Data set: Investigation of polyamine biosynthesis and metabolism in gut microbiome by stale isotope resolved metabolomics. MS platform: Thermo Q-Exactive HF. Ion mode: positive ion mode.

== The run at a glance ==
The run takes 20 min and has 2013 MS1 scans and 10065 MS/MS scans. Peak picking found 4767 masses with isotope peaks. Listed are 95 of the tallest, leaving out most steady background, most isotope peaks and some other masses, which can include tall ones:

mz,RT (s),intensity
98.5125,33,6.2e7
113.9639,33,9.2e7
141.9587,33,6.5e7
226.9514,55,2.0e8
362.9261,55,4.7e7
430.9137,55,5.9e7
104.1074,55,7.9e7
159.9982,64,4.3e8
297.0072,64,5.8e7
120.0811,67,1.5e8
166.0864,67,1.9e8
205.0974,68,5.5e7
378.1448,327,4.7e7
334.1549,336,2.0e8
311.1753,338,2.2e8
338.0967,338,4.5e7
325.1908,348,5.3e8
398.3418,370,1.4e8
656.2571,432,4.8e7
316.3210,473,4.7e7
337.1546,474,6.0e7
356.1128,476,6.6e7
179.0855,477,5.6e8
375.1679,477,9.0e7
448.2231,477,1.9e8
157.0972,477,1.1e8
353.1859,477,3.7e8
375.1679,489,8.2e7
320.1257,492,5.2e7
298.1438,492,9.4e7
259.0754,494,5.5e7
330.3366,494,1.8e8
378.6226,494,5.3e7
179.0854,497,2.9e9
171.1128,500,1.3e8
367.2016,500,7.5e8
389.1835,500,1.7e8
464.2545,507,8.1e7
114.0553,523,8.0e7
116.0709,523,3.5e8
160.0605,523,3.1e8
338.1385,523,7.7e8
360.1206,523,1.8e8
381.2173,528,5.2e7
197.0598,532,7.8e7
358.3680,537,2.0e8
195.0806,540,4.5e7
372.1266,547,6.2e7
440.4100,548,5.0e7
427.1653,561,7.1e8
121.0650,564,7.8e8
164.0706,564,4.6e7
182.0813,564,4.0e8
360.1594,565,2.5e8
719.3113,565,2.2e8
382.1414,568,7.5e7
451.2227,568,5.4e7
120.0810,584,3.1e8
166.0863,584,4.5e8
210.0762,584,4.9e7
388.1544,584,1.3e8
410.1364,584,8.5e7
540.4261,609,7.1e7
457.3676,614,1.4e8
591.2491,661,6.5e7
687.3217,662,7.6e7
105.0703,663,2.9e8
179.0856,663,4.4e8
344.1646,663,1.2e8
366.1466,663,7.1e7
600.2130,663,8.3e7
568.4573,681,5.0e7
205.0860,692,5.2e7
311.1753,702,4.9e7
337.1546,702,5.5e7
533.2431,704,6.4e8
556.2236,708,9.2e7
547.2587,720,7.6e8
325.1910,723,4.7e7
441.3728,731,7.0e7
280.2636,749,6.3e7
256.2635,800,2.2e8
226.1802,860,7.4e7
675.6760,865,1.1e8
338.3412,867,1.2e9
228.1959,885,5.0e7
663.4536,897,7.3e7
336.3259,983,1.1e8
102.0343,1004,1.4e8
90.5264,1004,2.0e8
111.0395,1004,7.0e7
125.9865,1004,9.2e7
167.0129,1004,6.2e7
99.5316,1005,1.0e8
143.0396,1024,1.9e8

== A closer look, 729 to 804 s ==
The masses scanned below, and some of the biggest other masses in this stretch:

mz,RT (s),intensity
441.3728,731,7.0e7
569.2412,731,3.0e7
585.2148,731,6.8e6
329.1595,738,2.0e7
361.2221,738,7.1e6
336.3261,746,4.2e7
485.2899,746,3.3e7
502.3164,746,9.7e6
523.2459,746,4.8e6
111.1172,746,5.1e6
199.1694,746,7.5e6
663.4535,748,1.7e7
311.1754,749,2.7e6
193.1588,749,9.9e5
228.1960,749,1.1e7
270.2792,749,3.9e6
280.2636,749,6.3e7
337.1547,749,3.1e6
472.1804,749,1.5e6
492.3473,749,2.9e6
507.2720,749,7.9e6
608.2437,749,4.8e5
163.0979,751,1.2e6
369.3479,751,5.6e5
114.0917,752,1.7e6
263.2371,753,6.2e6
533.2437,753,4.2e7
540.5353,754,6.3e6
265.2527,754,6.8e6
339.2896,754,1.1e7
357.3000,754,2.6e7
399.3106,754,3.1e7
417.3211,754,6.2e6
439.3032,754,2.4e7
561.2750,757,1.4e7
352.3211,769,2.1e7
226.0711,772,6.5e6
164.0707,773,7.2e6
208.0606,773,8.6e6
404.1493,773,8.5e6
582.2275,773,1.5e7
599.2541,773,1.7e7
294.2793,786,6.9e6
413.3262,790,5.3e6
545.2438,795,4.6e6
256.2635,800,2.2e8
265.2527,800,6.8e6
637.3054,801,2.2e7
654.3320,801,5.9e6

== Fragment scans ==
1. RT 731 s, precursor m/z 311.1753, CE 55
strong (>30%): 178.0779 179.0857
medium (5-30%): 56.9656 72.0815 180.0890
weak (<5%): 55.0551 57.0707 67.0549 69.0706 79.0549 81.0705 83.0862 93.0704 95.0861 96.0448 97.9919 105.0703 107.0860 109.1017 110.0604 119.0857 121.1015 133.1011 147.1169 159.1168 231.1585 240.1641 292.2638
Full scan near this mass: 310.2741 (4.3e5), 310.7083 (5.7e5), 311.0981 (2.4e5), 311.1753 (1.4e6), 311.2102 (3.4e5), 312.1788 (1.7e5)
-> Tentatively NCCCCNC(=O)OCC1c2ccccc2-c2ccccc21 or a related isomer (C19H22N2O2, [M+H]+). Confidence 0.51. Class: Fluorenes.
Chance of each structure for C19H22N2O2 [M+H]+:
- NCCCCNC(=O)OCC1c2ccccc2-c2ccccc21 0.45
- other 0.55
Fragment ions:
- 72.0815 C4H10N+
- 110.0604 C6H8NO+
- 178.0779 C14H10+•
- 179.0857 C14H11+

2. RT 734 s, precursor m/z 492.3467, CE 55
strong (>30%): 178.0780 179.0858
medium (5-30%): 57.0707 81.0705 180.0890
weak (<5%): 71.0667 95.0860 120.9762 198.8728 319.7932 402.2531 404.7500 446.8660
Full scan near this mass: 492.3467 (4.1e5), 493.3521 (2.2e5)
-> Formula candidates: C32H46NO3+ 0.55. Assuming C32H46NO3+: fragments: 179.0858 C14H11+, 81.0705 C6H9+, 57.0707 C4H9+.

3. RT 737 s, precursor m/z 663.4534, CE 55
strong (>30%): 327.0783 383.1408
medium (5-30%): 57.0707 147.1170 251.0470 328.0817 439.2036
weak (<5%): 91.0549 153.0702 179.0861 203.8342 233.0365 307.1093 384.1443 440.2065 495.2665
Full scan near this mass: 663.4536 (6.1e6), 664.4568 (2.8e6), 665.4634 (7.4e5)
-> C42H64O4P+; most likely C42H63O4P as [M+H]+. No structure assigned.

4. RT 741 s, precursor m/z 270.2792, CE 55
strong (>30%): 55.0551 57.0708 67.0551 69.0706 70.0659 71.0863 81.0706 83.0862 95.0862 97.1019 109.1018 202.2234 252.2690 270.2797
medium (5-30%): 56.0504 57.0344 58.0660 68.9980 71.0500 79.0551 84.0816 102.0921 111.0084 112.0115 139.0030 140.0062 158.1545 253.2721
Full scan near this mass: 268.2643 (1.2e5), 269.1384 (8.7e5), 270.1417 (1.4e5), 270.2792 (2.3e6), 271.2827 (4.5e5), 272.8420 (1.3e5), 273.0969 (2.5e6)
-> C17H36NO+; most likely C17H35NO as [M+H]+. No structure assigned. Confidence 0.74.
Fragment ions:
- 55.0551 C4H7+
- 56.0504 C3H6N+
- 57.0344 C3H5O+
- 57.0708 C4H9+
- 58.0660 C3H8N+
- 67.0551 C5H7+
- 69.0706 C5H9+
- 70.0659 C4H8N+
- 71.0500 C4H7O+
- 71.0863 C5H11+
- 79.0551 C6H7+
- 81.0706 C6H9+
- 83.0862 C6H11+
- 84.0816 C5H10N+
- 95.0862 C7H11+
- 97.1019 C7H13+
- 102.0921 C5H12NO+
- 109.1018 C8H13+
- 158.1545 C9H20NO+
- 252.2690 C17H34N+
- 270.2797 C17H36NO+ precursor

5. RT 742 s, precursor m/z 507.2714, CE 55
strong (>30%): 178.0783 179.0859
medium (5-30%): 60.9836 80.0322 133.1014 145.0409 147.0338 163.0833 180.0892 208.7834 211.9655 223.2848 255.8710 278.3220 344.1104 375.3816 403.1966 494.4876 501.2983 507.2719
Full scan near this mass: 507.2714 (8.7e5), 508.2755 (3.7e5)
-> Tentatively CCCc1ccc(C2OC(C(O)CO)C3OC(c4ccc(CCC)cc4)OC(CCC)C3O2)cc1 (C29H40O6, [M+Na]+). Another ion of the same compound would help confirm this. Confidence 0.55.
Fragment ions:
- 133.1014 C10H13+
- 178.0783 C14H10+•
- 179.0859 C14H11+
- 507.2719 C29H40NaO6+ precursor

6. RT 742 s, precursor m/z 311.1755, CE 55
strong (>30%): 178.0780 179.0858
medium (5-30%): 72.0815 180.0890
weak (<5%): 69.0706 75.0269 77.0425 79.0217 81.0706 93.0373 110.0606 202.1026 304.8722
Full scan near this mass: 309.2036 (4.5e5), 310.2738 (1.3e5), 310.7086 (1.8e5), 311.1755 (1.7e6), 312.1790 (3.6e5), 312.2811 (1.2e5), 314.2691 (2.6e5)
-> Tentatively NCCCCNC(=O)OCC1c2ccccc2-c2ccccc21 or a related isomer (C19H22N2O2, [M+H]+). Confidence 0.52. Class: Fluorenes.
Chance of each structure for C19H22N2O2 [M+H]+:
- NCCCCNC(=O)OCC1c2ccccc2-c2ccccc21 0.46
- other 0.54
Fragment ions:
- 72.0815 C4H10N+
- 178.0780 C14H10+•
- 179.0858 C14H11+

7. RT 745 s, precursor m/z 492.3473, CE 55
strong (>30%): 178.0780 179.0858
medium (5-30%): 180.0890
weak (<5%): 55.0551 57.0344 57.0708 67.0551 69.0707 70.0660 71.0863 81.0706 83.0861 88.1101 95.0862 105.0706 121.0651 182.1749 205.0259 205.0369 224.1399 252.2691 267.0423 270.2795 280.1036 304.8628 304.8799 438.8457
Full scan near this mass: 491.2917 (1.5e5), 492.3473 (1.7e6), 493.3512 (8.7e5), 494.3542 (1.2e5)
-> Formula candidates: C32H46NO3+ 0.80. Assuming C32H46NO3+: assigned ions: 252.2691 C17H34N+, 179.0858 C14H11+.

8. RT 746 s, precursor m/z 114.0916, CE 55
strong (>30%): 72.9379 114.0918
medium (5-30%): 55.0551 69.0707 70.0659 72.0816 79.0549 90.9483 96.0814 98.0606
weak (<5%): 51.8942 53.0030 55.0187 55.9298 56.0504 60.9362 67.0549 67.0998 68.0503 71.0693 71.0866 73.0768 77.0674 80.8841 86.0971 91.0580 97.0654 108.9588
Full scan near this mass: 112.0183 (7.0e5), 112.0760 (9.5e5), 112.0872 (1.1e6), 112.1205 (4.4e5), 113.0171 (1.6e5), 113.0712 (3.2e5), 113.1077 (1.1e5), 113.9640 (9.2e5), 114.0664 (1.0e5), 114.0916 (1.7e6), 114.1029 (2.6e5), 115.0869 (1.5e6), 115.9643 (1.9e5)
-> C6H12NO+; most likely C6H11NO as [M+H]+. No structure assigned. Confidence 0.75.
Chance of each structure:
- Caprolactam, OC1=NCCCCC1 as [M+H]+ 0.12
- Aminocaproic acid, NCCCCCC(=O)O as [M+H-H2O]+ 0.04
- Leucine, CC(C)CC(N)C(=O)O as [M+H-H2O]+ 0.04
- 3-iminohexan-2-one, CCCC(=N)C(C)=O as [M+H]+ 0.03
- other 0.77
Fragment ions:
- 55.0187 C3H3O+
- 55.0551 C4H7+
- 56.0504 C3H6N+
- 67.0549 C5H7+
- 68.0503 C4H6N+
- 69.0707 C5H9+
- 70.0659 C4H8N+
- 72.0816 C4H10N+
- 79.0549 C6H7+
- 86.0971 C5H12N+
- 96.0814 C6H10N+
- 97.0654 C6H9O+
- 98.0606 C5H8NO+
- 114.0918 C6H12NO+ precursor

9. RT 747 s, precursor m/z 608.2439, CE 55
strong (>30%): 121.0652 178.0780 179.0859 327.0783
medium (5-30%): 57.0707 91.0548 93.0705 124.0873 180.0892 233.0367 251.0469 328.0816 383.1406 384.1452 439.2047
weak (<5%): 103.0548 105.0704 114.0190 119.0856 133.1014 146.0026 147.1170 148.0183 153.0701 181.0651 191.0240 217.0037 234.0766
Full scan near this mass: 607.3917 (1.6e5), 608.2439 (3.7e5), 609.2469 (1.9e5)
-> By mass alone: 124.0873 C6H10N3+, 121.0652 C8H9O+, 93.0705 C7H9+, 91.0548 C7H7+.

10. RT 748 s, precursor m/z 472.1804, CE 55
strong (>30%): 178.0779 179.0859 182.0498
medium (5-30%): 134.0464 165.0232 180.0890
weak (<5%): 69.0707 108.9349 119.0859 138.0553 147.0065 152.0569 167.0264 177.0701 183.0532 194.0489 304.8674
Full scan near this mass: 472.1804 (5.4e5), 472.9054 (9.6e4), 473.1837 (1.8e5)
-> By mass alone: 134.0464 C5H4N5+. Formula candidates: C26H26N5O2S+ 0.14.

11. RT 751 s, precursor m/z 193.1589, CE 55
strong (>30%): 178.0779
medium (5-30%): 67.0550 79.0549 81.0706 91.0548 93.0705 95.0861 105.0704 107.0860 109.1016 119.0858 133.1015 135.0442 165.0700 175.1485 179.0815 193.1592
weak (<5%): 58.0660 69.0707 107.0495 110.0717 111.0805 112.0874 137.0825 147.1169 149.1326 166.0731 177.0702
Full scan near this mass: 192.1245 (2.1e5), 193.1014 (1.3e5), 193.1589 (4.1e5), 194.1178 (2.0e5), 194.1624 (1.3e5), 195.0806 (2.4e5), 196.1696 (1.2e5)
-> C13H21O+; most likely C13H20O as [M+H]+. No structure assigned. Some main peaks are unassigned, so the spectrum may be mixed.

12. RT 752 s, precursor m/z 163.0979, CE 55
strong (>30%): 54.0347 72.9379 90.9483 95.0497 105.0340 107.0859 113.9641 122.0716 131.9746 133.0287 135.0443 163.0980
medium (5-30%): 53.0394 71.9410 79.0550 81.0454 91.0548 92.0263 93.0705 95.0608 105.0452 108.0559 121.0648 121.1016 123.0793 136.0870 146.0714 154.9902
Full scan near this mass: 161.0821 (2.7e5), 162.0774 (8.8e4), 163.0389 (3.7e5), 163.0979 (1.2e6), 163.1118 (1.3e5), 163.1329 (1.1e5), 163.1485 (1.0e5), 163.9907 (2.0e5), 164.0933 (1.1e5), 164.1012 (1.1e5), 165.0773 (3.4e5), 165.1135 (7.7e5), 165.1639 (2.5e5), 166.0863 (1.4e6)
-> The ion is C8H11N4+. Some main peaks are unassigned, so the spectrum may be mixed.

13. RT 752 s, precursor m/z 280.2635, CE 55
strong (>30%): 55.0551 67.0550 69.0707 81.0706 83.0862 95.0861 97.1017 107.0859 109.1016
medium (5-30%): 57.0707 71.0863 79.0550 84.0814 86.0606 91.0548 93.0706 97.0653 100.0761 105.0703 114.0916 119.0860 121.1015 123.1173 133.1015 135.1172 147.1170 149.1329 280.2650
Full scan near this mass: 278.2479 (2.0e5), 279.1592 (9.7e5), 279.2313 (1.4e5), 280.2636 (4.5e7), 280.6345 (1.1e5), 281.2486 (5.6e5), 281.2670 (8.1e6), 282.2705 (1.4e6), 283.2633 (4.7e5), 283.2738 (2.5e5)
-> Tentatively the lipid FA 18:2 amide (C18H33NO, [M+H]+). Confidence 0.65.
Fragment ions:
- 55.0551 C4H7+
- 57.0707 C4H9+
- 67.0550 C5H7+
- 69.0707 C5H9+
- 71.0863 C5H11+
- 79.0550 C6H7+
- 81.0706 C6H9+
- 83.0862 C6H11+
- 84.0814 C5H10N+
- 86.0606 C4H8NO+
- 91.0548 C7H7+
- 93.0706 C7H9+
- 95.0861 C7H11+
- 97.0653 C6H9O+
- 97.1017 C7H13+
- 100.0761 C5H10NO+
- 105.0703 C8H9+
- 107.0859 C8H11+
- 109.1016 C8H13+
- 114.0916 C6H12NO+
- 119.0860 C9H11+
- 121.1015 C9H13+
- 123.1173 C9H15+
- 133.1015 C10H13+
- 135.1172 C10H15+
- 147.1170 C11H15+
- 149.1329 C11H17+
- 280.2650 C18H34NO+ precursor

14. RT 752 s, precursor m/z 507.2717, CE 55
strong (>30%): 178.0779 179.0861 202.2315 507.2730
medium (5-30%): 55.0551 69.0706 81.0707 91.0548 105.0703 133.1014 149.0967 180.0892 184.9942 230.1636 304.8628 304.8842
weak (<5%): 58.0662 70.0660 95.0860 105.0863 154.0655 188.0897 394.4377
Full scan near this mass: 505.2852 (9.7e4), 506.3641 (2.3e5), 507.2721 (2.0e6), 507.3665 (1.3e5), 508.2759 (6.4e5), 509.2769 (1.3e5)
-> Tentatively CCCc1ccc(C2OC(C(O)CO)C3OC(c4ccc(CCC)cc4)OC(CCC)C3O2)cc1 (C29H40O6, [M+Na]+). Another ion of the same compound would help confirm this. Confidence 0.56.
Fragment ions:
- 55.0551 C4H7+
- 69.0706 C5H9+
- 81.0707 C6H9+
- 91.0548 C7H7+
- 95.0860 C7H11+
- 105.0703 C8H9+
- 133.1014 C10H13+
- 149.0967 C10H13O+
- 178.0779 C14H10+•
- 179.0861 C14H11+
- 507.2730 C29H40NaO6+ precursor

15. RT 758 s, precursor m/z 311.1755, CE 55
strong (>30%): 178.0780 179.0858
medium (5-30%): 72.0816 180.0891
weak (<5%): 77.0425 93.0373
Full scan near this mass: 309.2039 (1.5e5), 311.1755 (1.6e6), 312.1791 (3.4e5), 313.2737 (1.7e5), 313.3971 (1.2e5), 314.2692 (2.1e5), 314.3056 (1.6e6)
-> Tentatively NCCCCNC(=O)OCC1c2ccccc2-c2ccccc21 or a related isomer (C19H22N2O2, [M+H]+). Confidence 0.52. Class: Fluorenes.
Chance of each structure for C19H22N2O2 [M+H]+:
- NCCCCNC(=O)OCC1c2ccccc2-c2ccccc21 0.46
- other 0.54
Fragment ions:
- 72.0816 C4H10N+
- 178.0780 C14H10+•
- 179.0858 C14H11+

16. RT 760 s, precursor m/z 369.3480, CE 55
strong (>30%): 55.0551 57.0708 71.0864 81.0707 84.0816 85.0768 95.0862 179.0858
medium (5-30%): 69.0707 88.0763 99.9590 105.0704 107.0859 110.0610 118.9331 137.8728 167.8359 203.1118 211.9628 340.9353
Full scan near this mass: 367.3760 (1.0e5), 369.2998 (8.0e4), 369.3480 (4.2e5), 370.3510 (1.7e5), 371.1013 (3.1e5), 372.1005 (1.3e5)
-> Tentative composition C22H45N2O2+. Another ion of the same compound would help confirm this. Confidence 0.75.
Fragment ions:
- 55.0551 C4H7+
- 57.0708 C4H9+
- 69.0707 C5H9+
- 71.0864 C5H11+
- 81.0707 C6H9+
- 84.0816 C5H10N+
- 85.0768 C4H9N2+
- 88.0763 C4H10NO+
- 95.0862 C7H11+
- 105.0704 C8H9+
- 107.0859 C8H11+
- 110.0610 C6H8NO+

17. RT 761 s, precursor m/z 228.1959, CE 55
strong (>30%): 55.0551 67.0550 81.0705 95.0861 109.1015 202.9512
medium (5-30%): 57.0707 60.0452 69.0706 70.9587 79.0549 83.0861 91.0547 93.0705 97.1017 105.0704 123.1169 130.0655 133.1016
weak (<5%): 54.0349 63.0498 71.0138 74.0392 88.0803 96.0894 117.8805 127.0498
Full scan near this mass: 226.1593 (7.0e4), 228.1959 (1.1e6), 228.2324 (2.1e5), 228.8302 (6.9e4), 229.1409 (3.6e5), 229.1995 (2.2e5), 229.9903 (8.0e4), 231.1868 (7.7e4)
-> The ion is C13H26NO2+. Confidence 1.00.
Chance of each structure for C13H25NO2 [M+H]+:
- 13-aminotridec-8-enoic acid, NCCCCC=CCCCCCCC(=O)O 0.12
- 12-oxotridecanamide, CC(=O)CCCCCCCCCCC(N)=O 0.12
- other 0.76
Fragment ions:
- 54.0349 C3H4N+
- 55.0551 C4H7+
- 57.0707 C4H9+
- 60.0452 C2H6NO+
- 67.0550 C5H7+
- 69.0706 C5H9+
- 71.0138 C3H3O2+
- 79.0549 C6H7+
- 81.0705 C6H9+
- 83.0861 C6H11+
- 91.0547 C7H7+
- 93.0705 C7H9+
- 95.0861 C7H11+
- 97.1017 C7H13+
- 105.0704 C8H9+
- 109.1015 C8H13+
- 123.1169 C9H15+
- 133.1016 C10H13+

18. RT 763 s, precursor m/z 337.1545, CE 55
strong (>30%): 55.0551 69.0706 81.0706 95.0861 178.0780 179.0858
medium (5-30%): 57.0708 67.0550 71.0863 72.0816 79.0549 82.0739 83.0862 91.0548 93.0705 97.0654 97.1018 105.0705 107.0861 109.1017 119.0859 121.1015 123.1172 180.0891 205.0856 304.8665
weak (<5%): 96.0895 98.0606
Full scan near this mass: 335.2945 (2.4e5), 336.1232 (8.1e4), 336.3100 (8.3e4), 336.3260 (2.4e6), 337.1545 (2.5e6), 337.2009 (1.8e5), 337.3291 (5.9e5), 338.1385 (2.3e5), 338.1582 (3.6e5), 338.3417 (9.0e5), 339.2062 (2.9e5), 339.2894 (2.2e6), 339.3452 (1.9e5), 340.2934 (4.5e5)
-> Formula candidates: C20H21N2O3+ 0.53. The first would be C20H20N2O3 as [M+H]+. Assuming C20H21N2O3+: fragment formulas: 179.0858 C14H11+, 123.1172 C9H15+, 121.1015 C9H13+, 119.0859 C9H11+, 109.1017 C8H13+, 107.0861 C8H11+, 105.0705 C8H9+, 98.0606 C5H8NO+, 97.1018 C7H13+, 97.0654 C6H9O+, 95.0861 C7H11+, 93.0705 C7H9+, 91.0548 C7H7+, 83.0862 C6H11+, 81.0706 C6H9+, 79.0549 C6H7+, 72.0816 C4H10N+, 71.0863 C5H11+, 69.0706 C5H9+, 67.0550 C5H7+, 57.0708 C4H9+, 55.0551 C4H7+.

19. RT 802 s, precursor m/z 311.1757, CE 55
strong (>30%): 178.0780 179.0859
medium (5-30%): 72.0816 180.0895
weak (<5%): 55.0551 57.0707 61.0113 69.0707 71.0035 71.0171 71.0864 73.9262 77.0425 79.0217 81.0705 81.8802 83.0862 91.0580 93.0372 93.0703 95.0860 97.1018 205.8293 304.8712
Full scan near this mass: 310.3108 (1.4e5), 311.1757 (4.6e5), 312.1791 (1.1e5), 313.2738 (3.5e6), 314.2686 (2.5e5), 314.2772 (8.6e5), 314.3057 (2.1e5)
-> Tentatively NCCCCNC(=O)OCC1c2ccccc2-c2ccccc21 or a related isomer (C19H22N2O2, [M+H]+). Confidence 0.52. Class: Fluorenes.
Chance of each structure for C19H22N2O2 [M+H]+:
- NCCCCNC(=O)OCC1c2ccccc2-c2ccccc21 0.45
- other 0.55
Fragment ions:
- 55.0551 C4H7+
- 57.0707 C4H9+
- 69.0707 C5H9+
- 72.0816 C4H10N+
- 178.0780 C14H10+•
- 179.0859 C14H11+

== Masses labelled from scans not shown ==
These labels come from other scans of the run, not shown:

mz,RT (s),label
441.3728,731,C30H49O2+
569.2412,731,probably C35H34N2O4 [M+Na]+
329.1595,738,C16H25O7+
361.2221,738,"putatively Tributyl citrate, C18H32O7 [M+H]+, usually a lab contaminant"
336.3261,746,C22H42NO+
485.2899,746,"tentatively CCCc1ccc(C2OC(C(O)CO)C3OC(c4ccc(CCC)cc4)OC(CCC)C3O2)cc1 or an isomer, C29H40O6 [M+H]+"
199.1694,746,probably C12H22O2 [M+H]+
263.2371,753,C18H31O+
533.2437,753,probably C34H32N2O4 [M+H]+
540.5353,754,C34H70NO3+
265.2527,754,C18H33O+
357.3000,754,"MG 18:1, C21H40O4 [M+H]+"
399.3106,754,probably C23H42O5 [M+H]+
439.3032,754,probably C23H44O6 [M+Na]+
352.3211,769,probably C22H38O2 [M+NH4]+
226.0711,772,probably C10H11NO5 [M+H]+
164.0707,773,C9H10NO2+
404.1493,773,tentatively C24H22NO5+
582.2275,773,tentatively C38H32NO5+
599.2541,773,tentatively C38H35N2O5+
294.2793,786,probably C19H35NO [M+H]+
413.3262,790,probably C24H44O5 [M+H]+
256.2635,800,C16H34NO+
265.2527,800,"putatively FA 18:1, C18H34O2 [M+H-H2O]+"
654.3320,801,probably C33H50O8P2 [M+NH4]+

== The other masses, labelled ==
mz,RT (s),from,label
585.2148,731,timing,probably [M+K]+ of the molecule that gives 569.2412 (C35H34N2O4)
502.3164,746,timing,probably [M+NH4]+ of the molecule that gives 485.2899 (C29H40O6)
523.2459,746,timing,probably [M+K]+ of the molecule that gives 485.2899 (C29H40O6)
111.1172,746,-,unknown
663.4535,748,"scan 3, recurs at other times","probably C42H63O4P [M+H]+ (perhaps background, or a peak's tail)"
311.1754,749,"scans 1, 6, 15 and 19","tentatively NCCCCNC(=O)OCC1c2ccccc2-c2ccccc21 or an isomer, C19H22N2O2 [M+H]+"
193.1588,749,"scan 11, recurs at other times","probably C13H20O [M+H]+ (the spectrum may be mixed) (perhaps background, or a peak's tail)"
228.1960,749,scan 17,C13H26NO2+
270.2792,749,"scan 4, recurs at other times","probably C17H35NO [M+H]+ (perhaps background, or a peak's tail)"
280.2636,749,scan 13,"tentatively FA 18:2 amide, C18H33NO [M+H]+"
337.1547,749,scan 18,unknown
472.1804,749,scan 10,unknown
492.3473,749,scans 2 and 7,unknown
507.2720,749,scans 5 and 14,"tentatively CCCc1ccc(C2OC(C(O)CO)C3OC(c4ccc(CCC)cc4)OC(CCC)C3O2)cc1, C29H40O6 [M+Na]+"
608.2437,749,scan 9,unknown
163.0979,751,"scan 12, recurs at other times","probably C8H11N4+ (the spectrum may be mixed) (perhaps background, or a peak's tail)"
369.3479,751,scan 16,tentatively C22H45N2O2+
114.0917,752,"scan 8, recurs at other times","probably C6H11NO [M+H]+ (perhaps background, or a peak's tail)"
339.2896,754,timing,probably [M+H-H2O]+ of the molecule that gives 357.3000 (MG 18:1)
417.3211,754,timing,probably [M+H]+ of the molecule that gives 439.3032 (C23H44O6)
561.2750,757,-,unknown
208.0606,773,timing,probably [M+H-H2O]+ of the molecule that gives 226.0711 (C10H11NO5)
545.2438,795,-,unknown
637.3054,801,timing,probably [M+H]+ of the molecule that gives 654.3320 (C33H50O8P2)

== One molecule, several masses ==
- At 731 s, 2 masses probably come from one molecule, C35H34N2O4: 569.2412 [M+Na]+ and 585.2148 [M+K]+.
- At 746 s, 3 masses probably come from one molecule, tentatively CCCc1ccc(C2OC(C(O)CO)C3OC(c4ccc(CCC)cc4)OC(CCC)C3O2)cc1 or an isomer (C29H40O6): 485.2899 [M+H]+, 502.3164 [M+NH4]+ and 523.2459 [M+K]+.
- At 754 s, 2 masses probably come from one molecule, MG 18:1 (C21H40O4): 357.3000 [M+H]+ and 339.2896 [M+H-H2O]+.
- At 754 s, 2 masses probably come from one molecule, C23H44O6: 439.3032 [M+Na]+ and 417.3211 [M+H]+.
- At 772 s, 2 masses probably come from one molecule, C10H11NO5: 226.0711 [M+H]+ and 208.0606 [M+H-H2O]+.
- At 801 s, 2 masses probably come from one molecule, C33H50O8P2: 654.3320 [M+NH4]+ and 637.3054 [M+H]+.